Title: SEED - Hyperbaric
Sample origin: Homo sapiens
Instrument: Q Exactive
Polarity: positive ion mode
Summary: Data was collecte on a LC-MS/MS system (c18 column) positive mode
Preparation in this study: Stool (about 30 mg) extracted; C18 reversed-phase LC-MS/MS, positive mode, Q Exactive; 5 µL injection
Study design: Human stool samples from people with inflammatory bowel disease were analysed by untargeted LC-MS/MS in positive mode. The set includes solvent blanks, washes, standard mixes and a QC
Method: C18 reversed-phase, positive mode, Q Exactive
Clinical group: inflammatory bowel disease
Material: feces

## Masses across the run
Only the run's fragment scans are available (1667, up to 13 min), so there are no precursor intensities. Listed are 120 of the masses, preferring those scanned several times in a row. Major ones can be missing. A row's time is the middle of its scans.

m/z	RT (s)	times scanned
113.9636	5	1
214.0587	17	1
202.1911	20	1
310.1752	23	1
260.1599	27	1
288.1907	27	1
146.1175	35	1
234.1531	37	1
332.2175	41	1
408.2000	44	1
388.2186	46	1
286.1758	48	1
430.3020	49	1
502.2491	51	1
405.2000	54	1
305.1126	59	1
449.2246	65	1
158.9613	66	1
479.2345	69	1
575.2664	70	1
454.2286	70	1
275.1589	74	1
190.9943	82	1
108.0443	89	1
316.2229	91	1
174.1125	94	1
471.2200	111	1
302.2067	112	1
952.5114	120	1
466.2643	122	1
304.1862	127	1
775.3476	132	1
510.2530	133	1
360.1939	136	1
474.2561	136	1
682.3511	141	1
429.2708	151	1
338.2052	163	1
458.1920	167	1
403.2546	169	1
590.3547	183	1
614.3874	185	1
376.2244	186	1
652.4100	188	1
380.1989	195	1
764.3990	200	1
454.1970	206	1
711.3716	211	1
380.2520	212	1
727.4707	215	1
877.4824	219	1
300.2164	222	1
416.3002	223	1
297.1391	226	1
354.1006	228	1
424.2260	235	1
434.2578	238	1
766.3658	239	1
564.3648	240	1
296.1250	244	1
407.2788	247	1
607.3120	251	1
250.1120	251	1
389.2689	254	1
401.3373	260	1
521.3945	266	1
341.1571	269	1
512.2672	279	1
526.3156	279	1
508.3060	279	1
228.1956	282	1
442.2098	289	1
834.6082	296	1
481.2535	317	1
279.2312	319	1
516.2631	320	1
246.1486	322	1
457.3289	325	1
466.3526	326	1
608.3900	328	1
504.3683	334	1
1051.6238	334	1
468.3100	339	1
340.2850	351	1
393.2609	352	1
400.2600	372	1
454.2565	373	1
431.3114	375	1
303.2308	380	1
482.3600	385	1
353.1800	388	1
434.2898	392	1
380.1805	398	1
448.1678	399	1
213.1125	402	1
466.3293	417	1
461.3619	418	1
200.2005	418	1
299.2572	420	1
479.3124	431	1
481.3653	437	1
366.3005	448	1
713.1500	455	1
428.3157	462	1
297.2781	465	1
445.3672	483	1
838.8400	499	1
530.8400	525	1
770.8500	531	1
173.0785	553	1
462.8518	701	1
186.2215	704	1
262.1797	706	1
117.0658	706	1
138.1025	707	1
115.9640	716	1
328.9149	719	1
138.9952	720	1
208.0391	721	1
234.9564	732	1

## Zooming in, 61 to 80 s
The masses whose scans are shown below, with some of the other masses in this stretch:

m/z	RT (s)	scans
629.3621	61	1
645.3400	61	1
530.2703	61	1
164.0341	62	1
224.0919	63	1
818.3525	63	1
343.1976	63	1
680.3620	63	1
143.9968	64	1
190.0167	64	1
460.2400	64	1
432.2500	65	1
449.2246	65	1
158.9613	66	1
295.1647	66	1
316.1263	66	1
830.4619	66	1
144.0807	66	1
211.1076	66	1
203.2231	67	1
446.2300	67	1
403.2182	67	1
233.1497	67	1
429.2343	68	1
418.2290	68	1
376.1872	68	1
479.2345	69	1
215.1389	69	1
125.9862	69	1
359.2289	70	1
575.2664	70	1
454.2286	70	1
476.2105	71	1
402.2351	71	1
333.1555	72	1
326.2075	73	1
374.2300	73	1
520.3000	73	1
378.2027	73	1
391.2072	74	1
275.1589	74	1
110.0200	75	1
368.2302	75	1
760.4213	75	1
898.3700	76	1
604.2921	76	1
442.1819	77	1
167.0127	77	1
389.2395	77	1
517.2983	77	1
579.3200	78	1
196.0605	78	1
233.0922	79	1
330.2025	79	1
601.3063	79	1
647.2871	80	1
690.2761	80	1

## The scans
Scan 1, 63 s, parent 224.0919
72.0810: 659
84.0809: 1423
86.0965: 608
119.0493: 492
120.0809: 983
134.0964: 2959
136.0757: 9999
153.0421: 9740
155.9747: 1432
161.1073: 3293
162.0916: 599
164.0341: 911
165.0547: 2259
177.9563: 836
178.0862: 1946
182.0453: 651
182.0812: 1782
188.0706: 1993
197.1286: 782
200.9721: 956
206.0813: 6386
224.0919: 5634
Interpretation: C11H14NO4+; most likely C11H13NO4 as [M+H]+. No structure assigned.
Assigned peaks: 224.0919: precursor | 206.0813: C11H12NO3+ | 188.0706: C11H10NO2+ | 182.0812: C9H12NO3+ | 182.0453: C8H8NO4+ | 178.0862: C10H12NO2+ | 165.0547: C9H9O3+ | 164.0341: C8H6NO3+ | 162.0916: C10H12NO+ | 153.0421: C7H7NO3+• | 136.0757: C8H10NO+ | 134.0964: C9H12N+ | 120.0809: C8H10N+ | 119.0493: C8H7O+ | 84.0809: C5H10N+ | 72.0810: C4H10N+

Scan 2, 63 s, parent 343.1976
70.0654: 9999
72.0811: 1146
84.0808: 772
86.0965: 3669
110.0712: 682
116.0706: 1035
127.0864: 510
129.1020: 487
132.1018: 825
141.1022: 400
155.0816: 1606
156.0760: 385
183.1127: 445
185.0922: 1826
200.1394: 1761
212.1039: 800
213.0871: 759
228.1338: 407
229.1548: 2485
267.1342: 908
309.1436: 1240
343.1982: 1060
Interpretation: C15H27N4O5+; most likely C15H26N4O5 as [M+H]+. No structure assigned. Class: Carboxylic acids and derivatives.
Candidates for C15H26N4O5 [M+H]+, with the chance of each: Asn-Ile-Pro, CCC(C)C(NC(=O)C(N)CC(N)=O)C(=O)N1CCCC1C(=O)O 12% | Asn-Leu-Pro, CC(C)CC(NC(=O)C(N)CC(N)=O)C(=O)N1CCCC1C(=O)O 5% | other 83%
Assigned peaks: 343.1982: precursor | 267.1342: C13H19N2O4+ | 229.1548: C11H21N2O3+ | 228.1338: C10H18N3O3+ | 213.0871: C9H13N2O4+ | 212.1039: C9H14N3O3+ | 200.1394: C9H18N3O2+ | 185.0922: C8H13N2O3+ | 183.1127: C9H15N2O2+ | 155.0816: C7H11N2O2+ | 141.1022: C7H13N2O+ | 132.1018: C6H14NO2+ | 129.1020: C6H13N2O+ | 127.0864: C6H11N2O+ | 116.0706: C5H10NO2+ | 110.0712: C5H8N3+ | 86.0965: C5H12N+ | 84.0808: C5H10N+ | 72.0811: C4H10N+ | 70.0654: C4H8N+

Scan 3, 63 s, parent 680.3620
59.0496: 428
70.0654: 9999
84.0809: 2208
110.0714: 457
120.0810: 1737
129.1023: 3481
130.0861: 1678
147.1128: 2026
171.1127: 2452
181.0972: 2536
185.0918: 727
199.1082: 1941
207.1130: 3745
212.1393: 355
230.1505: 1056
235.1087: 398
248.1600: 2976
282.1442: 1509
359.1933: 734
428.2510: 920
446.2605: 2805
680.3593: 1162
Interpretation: C31H50N7O10+; most likely C31H49N7O10 as [M+H]+. No structure assigned. Class: Polypeptides.
Candidates for C31H49N7O10 [M+H]+, with the chance of each: CC(O)C(NC(=O)C(NC(=O)C1CCCN1C(=O)C(Cc1ccccc1)NC(=O)C(N)CO)C(C)O)C(=O)NC(CCCCN)C(=O)O (in silico) 19% | other 81%
Assigned peaks: 680.3593: precursor | 446.2605: C19H36N5O7+ | 428.2510: C19H34N5O6+ | 359.1933: C15H27N4O6+ | 282.1442: C13H20N3O4+ | 248.1600: C10H22N3O4+ | 230.1505: C10H20N3O3+ | 207.1130: C11H15N2O2+ | 199.1082: C9H15N2O3+ | 185.0918: C8H13N2O3+ | 181.0972: C9H13N2O2+ | 171.1127: C8H15N2O2+ | 147.1128: C6H15N2O2+ | 130.0861: C6H12NO2+ | 129.1023: C6H13N2O+ | 120.0810: C8H10N+ | 110.0714: C5H8N3+ | 84.0809: C5H10N+ | 70.0654: C4H8N+ | 59.0496: C3H7O+

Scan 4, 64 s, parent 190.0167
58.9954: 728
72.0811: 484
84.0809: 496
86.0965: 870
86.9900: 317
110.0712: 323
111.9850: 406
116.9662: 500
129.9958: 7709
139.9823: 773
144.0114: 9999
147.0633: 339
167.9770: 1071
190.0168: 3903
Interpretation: C6H8NO4S+; most likely C6H7NO4S as [M+H]+. No structure assigned.
Candidates for C6H7NO4S [M+H]+, with the chance of each: COC(=O)C1=NC(C(=O)O)CS1 (in silico) 13% | Lanthionine ketimine, O=C(O)C1=NC(C(=O)O)CSC1 10% | O=C(O)CC1N=C(C(=O)O)CS1 9% | other 68%
Assigned peaks: 190.0168: precursor | 144.0114: C5H6NO2S+ | 129.9958: C4H4NO2S+ | 111.9850: C4H2NOS+ | 58.9954: C2H3S+

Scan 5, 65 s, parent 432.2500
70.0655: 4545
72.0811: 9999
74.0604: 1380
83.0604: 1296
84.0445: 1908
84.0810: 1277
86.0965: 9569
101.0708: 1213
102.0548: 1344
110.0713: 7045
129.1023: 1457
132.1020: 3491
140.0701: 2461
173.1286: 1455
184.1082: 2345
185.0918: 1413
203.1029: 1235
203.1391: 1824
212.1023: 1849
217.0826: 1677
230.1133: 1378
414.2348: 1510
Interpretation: Fragments with one fitting formula: 173.1286 C8H17N2O2+, 132.1020 C6H14NO2+, 129.1023 C6H13N2O+, 110.0713 C5H8N3+, 102.0548 C4H8NO2+, 101.0708 C4H9N2O+, 86.0965 C5H12N+, 84.0810 C5H10N+, 84.0445 C4H6NO+, 83.0604 C4H7N2+, 74.0604 C3H8NO+, 72.0811 C4H10N+, 70.0655 C4H8N+. Commonly read as 110.0713 (histidine immonium), 86.0965 (leucine or isoleucine immonium), 84.0445 (glutamate or glutamine fragment), though other structures fit. No confident formula. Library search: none.

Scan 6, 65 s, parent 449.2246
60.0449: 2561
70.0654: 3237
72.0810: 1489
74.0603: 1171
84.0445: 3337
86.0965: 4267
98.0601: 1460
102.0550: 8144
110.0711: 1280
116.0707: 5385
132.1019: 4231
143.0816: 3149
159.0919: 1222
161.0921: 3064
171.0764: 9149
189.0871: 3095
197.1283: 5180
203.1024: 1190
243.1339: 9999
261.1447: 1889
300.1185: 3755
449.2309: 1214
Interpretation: C18H33N4O9+; most likely C18H32N4O9 as [M+H]+. No structure assigned.
Candidates for C18H32N4O9 [M+H]+, with the chance of each: CC(C)CC(NC(=O)C(CCC(=O)O)NC(=O)C(NC(=O)C(N)CO)C(C)O)C(=O)O (in silico) 12% | CCC(C)C(NC(=O)C(CCC(=O)O)NC(=O)C(NC(=O)C(N)CO)C(C)O)C(=O)O (in silico) 3% | other 85%
Assigned peaks: 300.1185: C12H18N3O6+ | 261.1447: C11H21N2O5+ | 243.1339: C11H19N2O4+ | 203.1024: C8H15N2O4+ | 197.1283: C10H17N2O2+ | 189.0871: C7H13N2O4+ | 171.0764: C7H11N2O3+ | 161.0921: C6H13N2O3+ | 159.0919: C10H11N2+ | 143.0816: C6H11N2O2+ | 132.1019: C6H14NO2+ | 116.0707: C5H10NO2+ | 110.0711: C5H8N3+ | 102.0550: C4H8NO2+ | 98.0601: C5H8NO+ | 86.0965: C5H12N+ | 84.0445: C4H6NO+ | 74.0603: C3H8NO+ | 72.0810: C4H10N+ | 70.0654: C4H8N+ | 60.0449: C2H6NO+

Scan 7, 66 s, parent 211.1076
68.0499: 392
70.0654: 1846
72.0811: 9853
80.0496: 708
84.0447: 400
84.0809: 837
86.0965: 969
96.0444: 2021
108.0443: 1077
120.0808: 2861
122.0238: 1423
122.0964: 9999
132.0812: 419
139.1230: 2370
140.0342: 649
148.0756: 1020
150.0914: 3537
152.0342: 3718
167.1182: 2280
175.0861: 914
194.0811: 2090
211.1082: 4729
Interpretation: C10H15N2O3+; most likely C10H14N2O3 as [M+H]+. No structure assigned.
Candidates for C10H14N2O3 [M+H]+, with the chance of each: NCCCCn1c(C=O)ccc1C(=O)O (in silico) 12% | other 88%
Assigned peaks: 211.1082: precursor | 194.0811: C10H12NO3+ | 175.0861: C10H11N2O+ | 167.1182: C9H15N2O+ | 152.0342: C7H6NO3+ | 150.0914: C9H12NO+ | 148.0756: C9H10NO+ | 140.0342: C6H6NO3+ | 139.1230: C8H15N2+ | 132.0812: C9H10N+ | 122.0964: C8H12N+ | 122.0238: C6H4NO2+ | 120.0808: C8H10N+ | 108.0443: C6H6NO+ | 96.0444: C5H6NO+ | 86.0965: C5H12N+ | 84.0809: C5H10N+ | 84.0447: C4H6NO+ | 80.0496: C5H6N+ | 72.0811: C4H10N+ | 70.0654: C4H8N+

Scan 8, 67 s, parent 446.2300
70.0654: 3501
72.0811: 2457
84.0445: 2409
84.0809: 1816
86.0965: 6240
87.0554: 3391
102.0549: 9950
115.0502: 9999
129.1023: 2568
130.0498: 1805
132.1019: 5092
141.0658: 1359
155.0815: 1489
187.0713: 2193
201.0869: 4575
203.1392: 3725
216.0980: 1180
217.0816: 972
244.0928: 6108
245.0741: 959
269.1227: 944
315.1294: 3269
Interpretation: Fragments with one fitting formula: 155.0815 C7H11N2O2+, 141.0658 C6H9N2O2+, 132.1019 C6H14NO2+, 130.0498 C5H8NO3+, 129.1023 C6H13N2O+, 115.0502 C4H7N2O2+, 102.0549 C4H8NO2+, 87.0554 C3H7N2O+, 86.0965 C5H12N+, 84.0809 C5H10N+, 84.0445 C4H6NO+, 72.0811 C4H10N+, 70.0654 C4H8N+. Commonly read as 86.0965 (leucine or isoleucine immonium), 84.0809 (lysine or pipecolate immonium), 84.0445 (glutamate or glutamine fragment), though other structures fit. No confident formula. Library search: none.

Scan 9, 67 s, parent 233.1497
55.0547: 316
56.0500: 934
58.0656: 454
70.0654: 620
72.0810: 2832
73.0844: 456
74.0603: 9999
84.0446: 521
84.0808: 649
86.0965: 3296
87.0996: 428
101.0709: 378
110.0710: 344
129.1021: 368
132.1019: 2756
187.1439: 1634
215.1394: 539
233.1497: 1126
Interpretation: C10H21N2O4+; most likely C10H20N2O4 as [M+H]+. No structure assigned. Class: Carboxylic acids and derivatives.
Candidates for C10H20N2O4 [M+H]+, with the chance of each: Threonylleucine, CC(C)CC(NC(=O)C(N)C(C)O)C(=O)O 7% | Thr-Ile, CCC(C)C(NC(=O)C(N)C(C)O)C(=O)O 6% | other 87%
Assigned peaks: 233.1497: precursor | 215.1394: C10H19N2O3+ | 187.1439: C9H19N2O2+ | 132.1019: C6H14NO2+ | 86.0965: C5H12N+ | 84.0808: C5H10N+ | 84.0446: C4H6NO+ | 74.0603: C3H8NO+ | 72.0810: C4H10N+ | 70.0654: C4H8N+ | 58.0656: C3H8N+ | 56.0500: C3H6N+

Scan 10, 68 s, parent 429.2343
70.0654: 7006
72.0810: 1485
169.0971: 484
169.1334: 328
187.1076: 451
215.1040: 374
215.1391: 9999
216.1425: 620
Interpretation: C19H33N4O7+; most likely C19H32N4O7 as [M+H]+. No structure assigned.
Candidates for C19H32N4O7 [M+H]+, with the chance of each: CC(C)C(N)C(=O)NC(CC(=O)O)C(=O)N1CCCC1C(=O)NC(C(=O)O)C(C)C (in silico) 22% | other 78%
Assigned peaks: 215.1391: C10H19N2O3+ | 187.1076: C8H15N2O3+ | 169.0971: C8H13N2O2+ | 72.0810: C4H10N+ | 70.0654: C4H8N+

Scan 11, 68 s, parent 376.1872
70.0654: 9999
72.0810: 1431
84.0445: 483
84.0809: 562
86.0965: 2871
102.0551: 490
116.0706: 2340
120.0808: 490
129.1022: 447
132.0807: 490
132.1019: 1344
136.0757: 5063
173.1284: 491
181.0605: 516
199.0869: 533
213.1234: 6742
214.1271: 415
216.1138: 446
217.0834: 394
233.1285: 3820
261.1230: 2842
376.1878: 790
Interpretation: [M+H]+ of C19H25N3O5; probably Tyr-Pro-Pro, NC(Cc1ccc(O)cc1)C(=O)N1CCCC1C(=O)N1CCCC1C(=O)O or a near isomer.
Assigned peaks: 376.1878: precursor | 261.1230: C14H17N2O3+ | 233.1285: C13H17N2O2+ | 216.1138: C12H14N3O+ | 213.1234: C10H17N2O3+ | 199.0869: C12H11N2O+ | 181.0605: C8H9N2O3+ | 173.1284: C8H17N2O2+ | 136.0757: C8H10NO+ | 132.1019: C6H14NO2+ | 132.0807: C9H10N+ | 129.1022: C6H13N2O+ | 120.0808: C8H10N+ | 116.0706: C5H10NO2+ | 102.0551: C4H8NO2+ | 86.0965: C5H12N+ | 84.0809: C5H10N+ | 84.0445: C4H6NO+ | 72.0810: C4H10N+ | 70.0654: C4H8N+

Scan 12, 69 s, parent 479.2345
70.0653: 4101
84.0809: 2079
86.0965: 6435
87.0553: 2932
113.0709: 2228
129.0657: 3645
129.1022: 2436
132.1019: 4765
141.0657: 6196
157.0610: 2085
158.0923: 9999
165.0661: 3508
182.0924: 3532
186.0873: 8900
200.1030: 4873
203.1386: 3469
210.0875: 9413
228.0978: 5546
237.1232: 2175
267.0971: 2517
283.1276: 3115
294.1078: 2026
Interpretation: Best ion formula, uncertain: C19H35N4O10+.
Assigned peaks: 237.1232: C12H17N2O3+ | 228.0978: C9H14N3O4+ | 210.0875: C9H12N3O3+ | 203.1386: C9H19N2O3+ | 200.1030: C8H14N3O3+ | 186.0873: C7H12N3O3+ | 182.0924: C8H12N3O2+ | 165.0661: C8H9N2O2+ | 158.0923: C6H12N3O2+ | 157.0610: C6H9N2O3+ | 141.0657: C6H9N2O2+ | 132.1019: C6H14NO2+ | 129.1022: C6H13N2O+ | 129.0657: C5H9N2O2+ | 113.0709: C5H9N2O+ | 87.0553: C3H7N2O+ | 86.0965: C5H12N+ | 84.0809: C5H10N+ | 70.0653: C4H8N+

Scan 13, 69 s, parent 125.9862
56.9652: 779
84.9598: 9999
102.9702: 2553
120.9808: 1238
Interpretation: Likely calcium adduct ion: CaC3H4NO2+.

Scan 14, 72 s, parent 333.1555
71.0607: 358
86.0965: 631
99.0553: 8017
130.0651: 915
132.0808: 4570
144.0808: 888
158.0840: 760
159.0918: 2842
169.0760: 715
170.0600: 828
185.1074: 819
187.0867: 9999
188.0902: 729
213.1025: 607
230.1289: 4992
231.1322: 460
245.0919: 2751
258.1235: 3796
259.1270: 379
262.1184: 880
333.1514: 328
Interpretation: [M+H]+ of C16H20N4O4; probably CC(N)C(=O)NC(Cc1c[nH]c2ccccc12)C(=O)NCC(=O)O or a near isomer. Class: Polypeptides.
Assigned peaks: 262.1184: C13H16N3O3+ | 258.1235: C14H16N3O2+ | 245.0919: C13H13N2O3+ | 230.1289: C13H16N3O+ | 213.1025: C13H13N2O+ | 187.0867: C11H11N2O+ | 185.1074: C12H13N2+ | 170.0600: C11H8NO+ | 169.0760: C11H9N2+ | 159.0918: C10H11N2+ | 144.0808: C10H10N+ | 132.0808: C9H10N+ | 130.0651: C9H8N+ | 99.0553: C4H7N2O+ | 86.0965: C5H12N+

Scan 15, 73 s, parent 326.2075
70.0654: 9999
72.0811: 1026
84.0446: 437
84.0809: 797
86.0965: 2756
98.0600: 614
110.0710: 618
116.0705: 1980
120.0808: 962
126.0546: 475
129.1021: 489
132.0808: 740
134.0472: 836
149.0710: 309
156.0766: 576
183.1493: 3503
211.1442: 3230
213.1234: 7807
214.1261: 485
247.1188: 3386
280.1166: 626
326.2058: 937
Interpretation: [M+H]+ of C16H27N3O4; a weak lead is Ile-Pro-Pro, CCC(C)C(N)C(=O)N1CCCC1C(=O)N1CCCC1C(=O)O or something close to it.
Assigned peaks: 326.2058: precursor | 213.1234: C10H17N2O3+ | 211.1442: C11H19N2O2+ | 183.1493: C10H19N2O+ | 156.0766: C6H10N3O2+ | 132.0808: C9H10N+ | 129.1021: C6H13N2O+ | 126.0546: C6H8NO2+ | 120.0808: C8H10N+ | 116.0705: C5H10NO2+ | 110.0710: C5H8N3+ | 98.0600: C5H8NO+ | 86.0965: C5H12N+ | 84.0809: C5H10N+ | 84.0446: C4H6NO+ | 72.0811: C4H10N+ | 70.0654: C4H8N+

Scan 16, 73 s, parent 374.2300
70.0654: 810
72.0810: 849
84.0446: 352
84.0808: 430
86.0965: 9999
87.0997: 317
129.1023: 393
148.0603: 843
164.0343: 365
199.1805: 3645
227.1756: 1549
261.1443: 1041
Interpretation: [M+H]+ of C17H31N3O6; a weak lead is Ile-Ile-Glu, CCC(C)C(N)C(=O)NC(C(=O)NC(CCC(=O)O)C(=O)O)C(C)CC or something close to it.
Candidates for C17H31N3O6 [M+H]+, with the chance of each: Ile-Ile-Glu, CCC(C)C(N)C(=O)NC(C(=O)NC(CCC(=O)O)C(=O)O)C(C)CC 16% | Leu-Leu-Glu, CC(C)CC(N)C(=O)NC(CC(C)C)C(=O)NC(CCC(=O)O)C(=O)O 10% | Ile-Leu-Glu, CCC(C)C(N)C(=O)NC(CC(C)C)C(=O)NC(CCC(=O)O)C(=O)O 7% | Leu-Ile-Glu, CCC(C)C(NC(=O)C(N)CC(C)C)C(=O)NC(CCC(=O)O)C(=O)O 5% | other 62%
Assigned peaks: 261.1443: C11H21N2O5+ | 227.1756: C12H23N2O2+ | 199.1805: C11H23N2O+ | 148.0603: C5H10NO4+ | 86.0965: C5H12N+ | 84.0808: C5H10N+ | 72.0810: C4H10N+ | 70.0654: C4H8N+

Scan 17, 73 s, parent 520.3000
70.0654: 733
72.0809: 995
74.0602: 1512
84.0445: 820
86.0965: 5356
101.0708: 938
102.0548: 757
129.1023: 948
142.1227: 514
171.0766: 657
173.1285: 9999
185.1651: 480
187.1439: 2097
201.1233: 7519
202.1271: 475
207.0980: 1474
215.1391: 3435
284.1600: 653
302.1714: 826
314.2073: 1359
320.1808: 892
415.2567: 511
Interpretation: C22H42N5O9+; most likely C22H41N5O9 as [M+H]+. No structure assigned.
Assigned peaks: 320.1808: C13H26N3O6+ | 314.2073: C15H28N3O4+ | 302.1714: C13H24N3O5+ | 284.1600: C13H22N3O4+ | 215.1391: C10H19N2O3+ | 207.0980: C7H15N2O5+ | 201.1233: C9H17N2O3+ | 187.1439: C9H19N2O2+ | 185.1651: C10H21N2O+ | 173.1285: C8H17N2O2+ | 171.0766: C7H11N2O3+ | 142.1227: C8H16NO+ | 129.1023: C6H13N2O+ | 102.0548: C4H8NO2+ | 101.0708: C4H9N2O+ | 86.0965: C5H12N+ | 84.0445: C4H6NO+ | 74.0602: C3H8NO+ | 72.0809: C4H10N+ | 70.0654: C4H8N+

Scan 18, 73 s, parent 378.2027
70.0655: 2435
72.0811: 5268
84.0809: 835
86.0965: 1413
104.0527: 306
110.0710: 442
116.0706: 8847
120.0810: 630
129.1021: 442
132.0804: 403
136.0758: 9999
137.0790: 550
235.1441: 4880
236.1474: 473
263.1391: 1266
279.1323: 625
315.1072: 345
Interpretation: C19H28N3O5+; most likely C19H27N3O5 as [M+H]+. No structure assigned.
Candidates for C19H27N3O5 [M+H]+, with the chance of each: Val-Tyr-Pro, CC(C)C(N)C(=O)NC(Cc1ccc(O)cc1)C(=O)N1CCCC1C(=O)O 27% | Tyr-Val-Pro, CC(C)C(NC(=O)C(N)Cc1ccc(O)cc1)C(=O)N1CCCC1C(=O)O 20% | other 53%
Assigned peaks: 263.1391: C14H19N2O3+ | 235.1441: C13H19N2O2+ | 136.0758: C8H10NO+ | 132.0804: C9H10N+ | 129.1021: C6H13N2O+ | 120.0810: C8H10N+ | 116.0706: C5H10NO2+ | 110.0710: C5H8N3+ | 86.0965: C5H12N+ | 84.0809: C5H10N+ | 72.0811: C4H10N+ | 70.0655: C4H8N+

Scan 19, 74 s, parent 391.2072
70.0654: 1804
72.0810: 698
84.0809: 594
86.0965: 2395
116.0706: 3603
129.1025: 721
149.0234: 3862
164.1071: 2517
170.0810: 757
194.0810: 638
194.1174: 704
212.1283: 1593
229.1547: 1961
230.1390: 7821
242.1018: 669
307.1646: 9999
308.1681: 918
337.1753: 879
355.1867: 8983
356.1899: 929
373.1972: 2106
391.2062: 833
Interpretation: C17H31N2O8+; most likely C17H30N2O8 as [M+H]+. No structure assigned. A better scan would help confirm this.
Candidates for C17H30N2O8 [M+H]+, with the chance of each: CC(C)CC(NCC(=O)C(O)C(O)C(O)CO)C(=O)N1CCCC1C(=O)O (in silico) 13% | other 87%
Assigned peaks: 391.2062: precursor | 373.1972: C17H29N2O7+ | 355.1867: C17H27N2O6+ | 337.1753: C17H25N2O5+ | 307.1646: C16H23N2O4+ | 242.1018: C11H16NO5+ | 230.1390: C11H20NO4+ | 229.1547: C11H21N2O3+ | 212.1283: C11H18NO3+ | 194.1174: C11H16NO2+ | 194.0810: C10H12NO3+ | 170.0810: C8H12NO3+ | 164.1071: C10H14NO+ | 149.0234: C8H5O3+ | 129.1025: C6H13N2O+ | 116.0706: C5H10NO2+ | 86.0965: C5H12N+ | 84.0809: C5H10N+ | 72.0810: C4H10N+ | 70.0654: C4H8N+

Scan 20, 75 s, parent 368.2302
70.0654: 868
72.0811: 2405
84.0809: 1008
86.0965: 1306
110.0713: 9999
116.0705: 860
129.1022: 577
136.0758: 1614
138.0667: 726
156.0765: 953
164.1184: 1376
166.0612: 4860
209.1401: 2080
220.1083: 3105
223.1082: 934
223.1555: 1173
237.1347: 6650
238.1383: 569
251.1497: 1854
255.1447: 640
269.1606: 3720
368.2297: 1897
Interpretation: [M+H]+ of C17H29N5O4; a weak lead is CC(C)CC(NC(=O)C(Cc1cnc[nH]1)NC(=O)C(N)C(C)C)C(=O)O or something close to it.
Candidates for C17H29N5O4 [M+H]+, with the chance of each: CCC(C)C(NC(=O)C(Cc1cnc[nH]1)NC(=O)C(N)C(C)C)C(=O)O 12% | CC(C)CC(NC(=O)C(Cc1cnc[nH]1)NC(=O)C(N)C(C)C)C(=O)O 12% | other 76%
Assigned peaks: 368.2297: precursor | 269.1606: C12H21N4O3+ | 255.1447: C11H19N4O3+ | 251.1497: C12H19N4O2+ | 237.1347: C11H17N4O2+ | 223.1555: C11H19N4O+ | 223.1082: C11H15N2O3+ | 220.1083: C11H14N3O2+ | 209.1401: C10H17N4O+ | 166.0612: C7H8N3O2+ | 164.1184: C9H14N3+ | 156.0765: C6H10N3O2+ | 138.0667: C6H8N3O+ | 136.0758: C8H10NO+ | 129.1022: C6H13N2O+ | 116.0705: C5H10NO2+ | 110.0713: C5H8N3+ | 86.0965: C5H12N+ | 84.0809: C5H10N+ | 72.0811: C4H10N+ | 70.0654: C4H8N+

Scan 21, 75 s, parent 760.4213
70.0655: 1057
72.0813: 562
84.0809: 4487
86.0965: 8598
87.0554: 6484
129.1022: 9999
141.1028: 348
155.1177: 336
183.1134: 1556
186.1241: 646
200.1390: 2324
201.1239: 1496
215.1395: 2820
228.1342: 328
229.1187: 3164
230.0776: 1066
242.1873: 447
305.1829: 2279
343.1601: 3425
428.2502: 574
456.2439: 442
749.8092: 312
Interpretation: Fragments with one fitting formula: 129.1022 C6H13N2O+, 87.0554 C3H7N2O+, 86.0965 C5H12N+, 84.0809 C5H10N+, 72.0813 C4H10N+, 70.0655 C4H8N+. Commonly read as 86.0965 (leucine or isoleucine immonium), 84.0809 (lysine or pipecolate immonium), though other structures fit. No confident formula. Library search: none.

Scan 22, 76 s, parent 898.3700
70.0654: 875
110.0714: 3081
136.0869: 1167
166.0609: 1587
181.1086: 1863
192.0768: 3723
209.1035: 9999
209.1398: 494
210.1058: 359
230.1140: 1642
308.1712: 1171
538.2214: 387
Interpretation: Fragments with one fitting formula: 136.0869 C7H10N3+, 110.0714 C5H8N3+, 70.0654 C4H8N+. Commonly read as 110.0714 (histidine immonium), though other structures fit. No confident formula. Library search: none.

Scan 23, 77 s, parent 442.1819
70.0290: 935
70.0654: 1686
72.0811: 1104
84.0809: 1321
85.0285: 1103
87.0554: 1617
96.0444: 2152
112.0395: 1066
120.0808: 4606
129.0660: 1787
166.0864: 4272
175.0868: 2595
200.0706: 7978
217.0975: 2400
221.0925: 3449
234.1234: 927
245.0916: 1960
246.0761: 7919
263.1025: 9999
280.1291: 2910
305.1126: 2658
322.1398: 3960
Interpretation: C19H28N3O9+; most likely C19H27N3O9 as [M+H]+. No structure assigned. Class: Carboxylic acids and derivatives.
Candidates for C19H27N3O9 [M+H]+, with the chance of each: NC(CC(=O)NC1OC(CO)C(O)C(O)C1O)C(=O)NC(Cc1ccccc1)C(=O)O (in silico) 10% | NC(=O)CC(N)C(=O)NC(Cc1ccccc1)C(=O)OC1OC(CO)C(O)C(O)C1O (in silico) 3% | other 87%
Assigned peaks: 322.1398: C15H20N3O5+ | 305.1126: C15H17N2O5+ | 280.1291: C13H18N3O4+ | 263.1025: C13H15N2O4+ | 246.0761: C13H12NO4+ | 245.0916: C13H13N2O3+ | 234.1234: C12H16N3O2+ | 221.0925: C11H13N2O3+ | 217.0975: C12H13N2O2+ | 200.0706: C12H10NO2+ | 175.0868: C10H11N2O+ | 166.0864: C9H12NO2+ | 129.0660: C5H9N2O2+ | 120.0808: C8H10N+ | 112.0395: C5H6NO2+ | 96.0444: C5H6NO+ | 87.0554: C3H7N2O+ | 85.0285: C4H5O2+ | 84.0809: C5H10N+ | 72.0811: C4H10N+ | 70.0654: C4H8N+ | 70.0290: C3H4NO+

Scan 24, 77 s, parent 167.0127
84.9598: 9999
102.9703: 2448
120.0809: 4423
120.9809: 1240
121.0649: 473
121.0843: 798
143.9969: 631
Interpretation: Likely calcium adduct ion: CaC5H7N2O2+.

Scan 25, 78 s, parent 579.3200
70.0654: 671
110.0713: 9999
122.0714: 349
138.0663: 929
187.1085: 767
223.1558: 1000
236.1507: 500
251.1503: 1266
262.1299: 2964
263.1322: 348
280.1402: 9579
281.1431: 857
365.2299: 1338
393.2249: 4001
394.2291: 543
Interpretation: Fragments with one fitting formula: 138.0663 C6H8N3O+, 110.0713 C5H8N3+, 70.0654 C4H8N+. Commonly read as 110.0713 (histidine immonium), though other structures fit. No confident formula. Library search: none.

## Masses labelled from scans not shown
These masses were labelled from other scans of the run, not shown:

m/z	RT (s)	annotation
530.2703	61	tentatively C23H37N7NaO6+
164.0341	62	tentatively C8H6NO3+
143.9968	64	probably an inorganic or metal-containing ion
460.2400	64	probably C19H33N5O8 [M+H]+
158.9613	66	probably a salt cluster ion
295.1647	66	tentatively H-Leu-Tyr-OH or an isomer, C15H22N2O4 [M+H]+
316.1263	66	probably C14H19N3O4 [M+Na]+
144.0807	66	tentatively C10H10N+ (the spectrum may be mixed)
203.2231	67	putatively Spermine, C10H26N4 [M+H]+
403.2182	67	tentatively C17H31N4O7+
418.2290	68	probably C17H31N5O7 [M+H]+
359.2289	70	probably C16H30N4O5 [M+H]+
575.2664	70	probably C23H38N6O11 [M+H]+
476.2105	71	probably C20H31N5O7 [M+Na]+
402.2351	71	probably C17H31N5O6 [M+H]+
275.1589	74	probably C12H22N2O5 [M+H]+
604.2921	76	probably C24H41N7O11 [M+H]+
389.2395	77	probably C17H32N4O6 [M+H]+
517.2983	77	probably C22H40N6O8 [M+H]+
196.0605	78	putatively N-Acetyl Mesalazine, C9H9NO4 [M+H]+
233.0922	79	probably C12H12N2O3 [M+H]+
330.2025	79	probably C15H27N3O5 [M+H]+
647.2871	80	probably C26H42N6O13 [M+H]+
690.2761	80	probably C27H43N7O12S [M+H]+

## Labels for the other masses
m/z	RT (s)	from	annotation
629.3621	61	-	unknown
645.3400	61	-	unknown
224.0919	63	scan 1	probably C11H13NO4 [M+H]+
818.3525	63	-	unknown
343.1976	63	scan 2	probably C15H26N4O5 [M+H]+
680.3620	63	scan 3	probably C31H49N7O10 [M+H]+
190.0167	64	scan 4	probably C6H7NO4S [M+H]+
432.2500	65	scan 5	unknown
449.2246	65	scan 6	probably C18H32N4O9 [M+H]+
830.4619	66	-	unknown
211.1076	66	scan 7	probably C10H14N2O3 [M+H]+
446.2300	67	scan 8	unknown
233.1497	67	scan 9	probably C10H20N2O4 [M+H]+
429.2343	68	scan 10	probably C19H32N4O7 [M+H]+
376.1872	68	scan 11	likely Tyr-Pro-Pro or an isomer, C19H25N3O5 [M+H]+
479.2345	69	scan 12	tentatively C19H35N4O10+
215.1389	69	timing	probably [M+H-H2O]+ of the molecule that gives 233.1497 (C10H20N2O4)
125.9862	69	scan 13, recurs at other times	probably a calcium adduct ion (perhaps background, or a peak's tail)
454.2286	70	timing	probably [M+H]+ of the molecule that gives 476.2105 (C20H31N5O7)
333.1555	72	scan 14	likely CC(N)C(=O)NC(Cc1c[nH]c2ccccc12)C(=O)NCC(=O)O or an isomer, C16H20N4O4 [M+H]+
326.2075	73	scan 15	tentatively Ile-Pro-Pro or an isomer, C16H27N3O4 [M+H]+
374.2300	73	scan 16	tentatively Ile-Ile-Glu or an isomer, C17H31N3O6 [M+H]+
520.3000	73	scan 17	probably C22H41N5O9 [M+H]+
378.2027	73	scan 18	probably C19H27N3O5 [M+H]+
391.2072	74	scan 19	probably C17H30N2O8 [M+H]+
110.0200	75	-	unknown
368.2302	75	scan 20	tentatively CC(C)CC(NC(=O)C(Cc1cnc[nH]1)NC(=O)C(N)C(C)C)C(=O)O or an isomer, C17H29N5O4 [M+H]+
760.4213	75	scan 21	unknown
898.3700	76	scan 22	unknown
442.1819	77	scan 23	probably C19H27N3O9 [M+H]+
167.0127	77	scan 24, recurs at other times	probably a calcium adduct ion (perhaps background, or a peak's tail)
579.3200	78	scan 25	unknown
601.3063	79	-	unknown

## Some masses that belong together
- At 67 s, 2 masses probably come from one molecule, C10H20N2O4: 233.1497 [M+H]+ and 215.1389 [M+H-H2O]+.
- At 71 s, 2 masses probably come from one molecule, C20H31N5O7: 476.2105 [M+Na]+ and 454.2286 [M+H]+.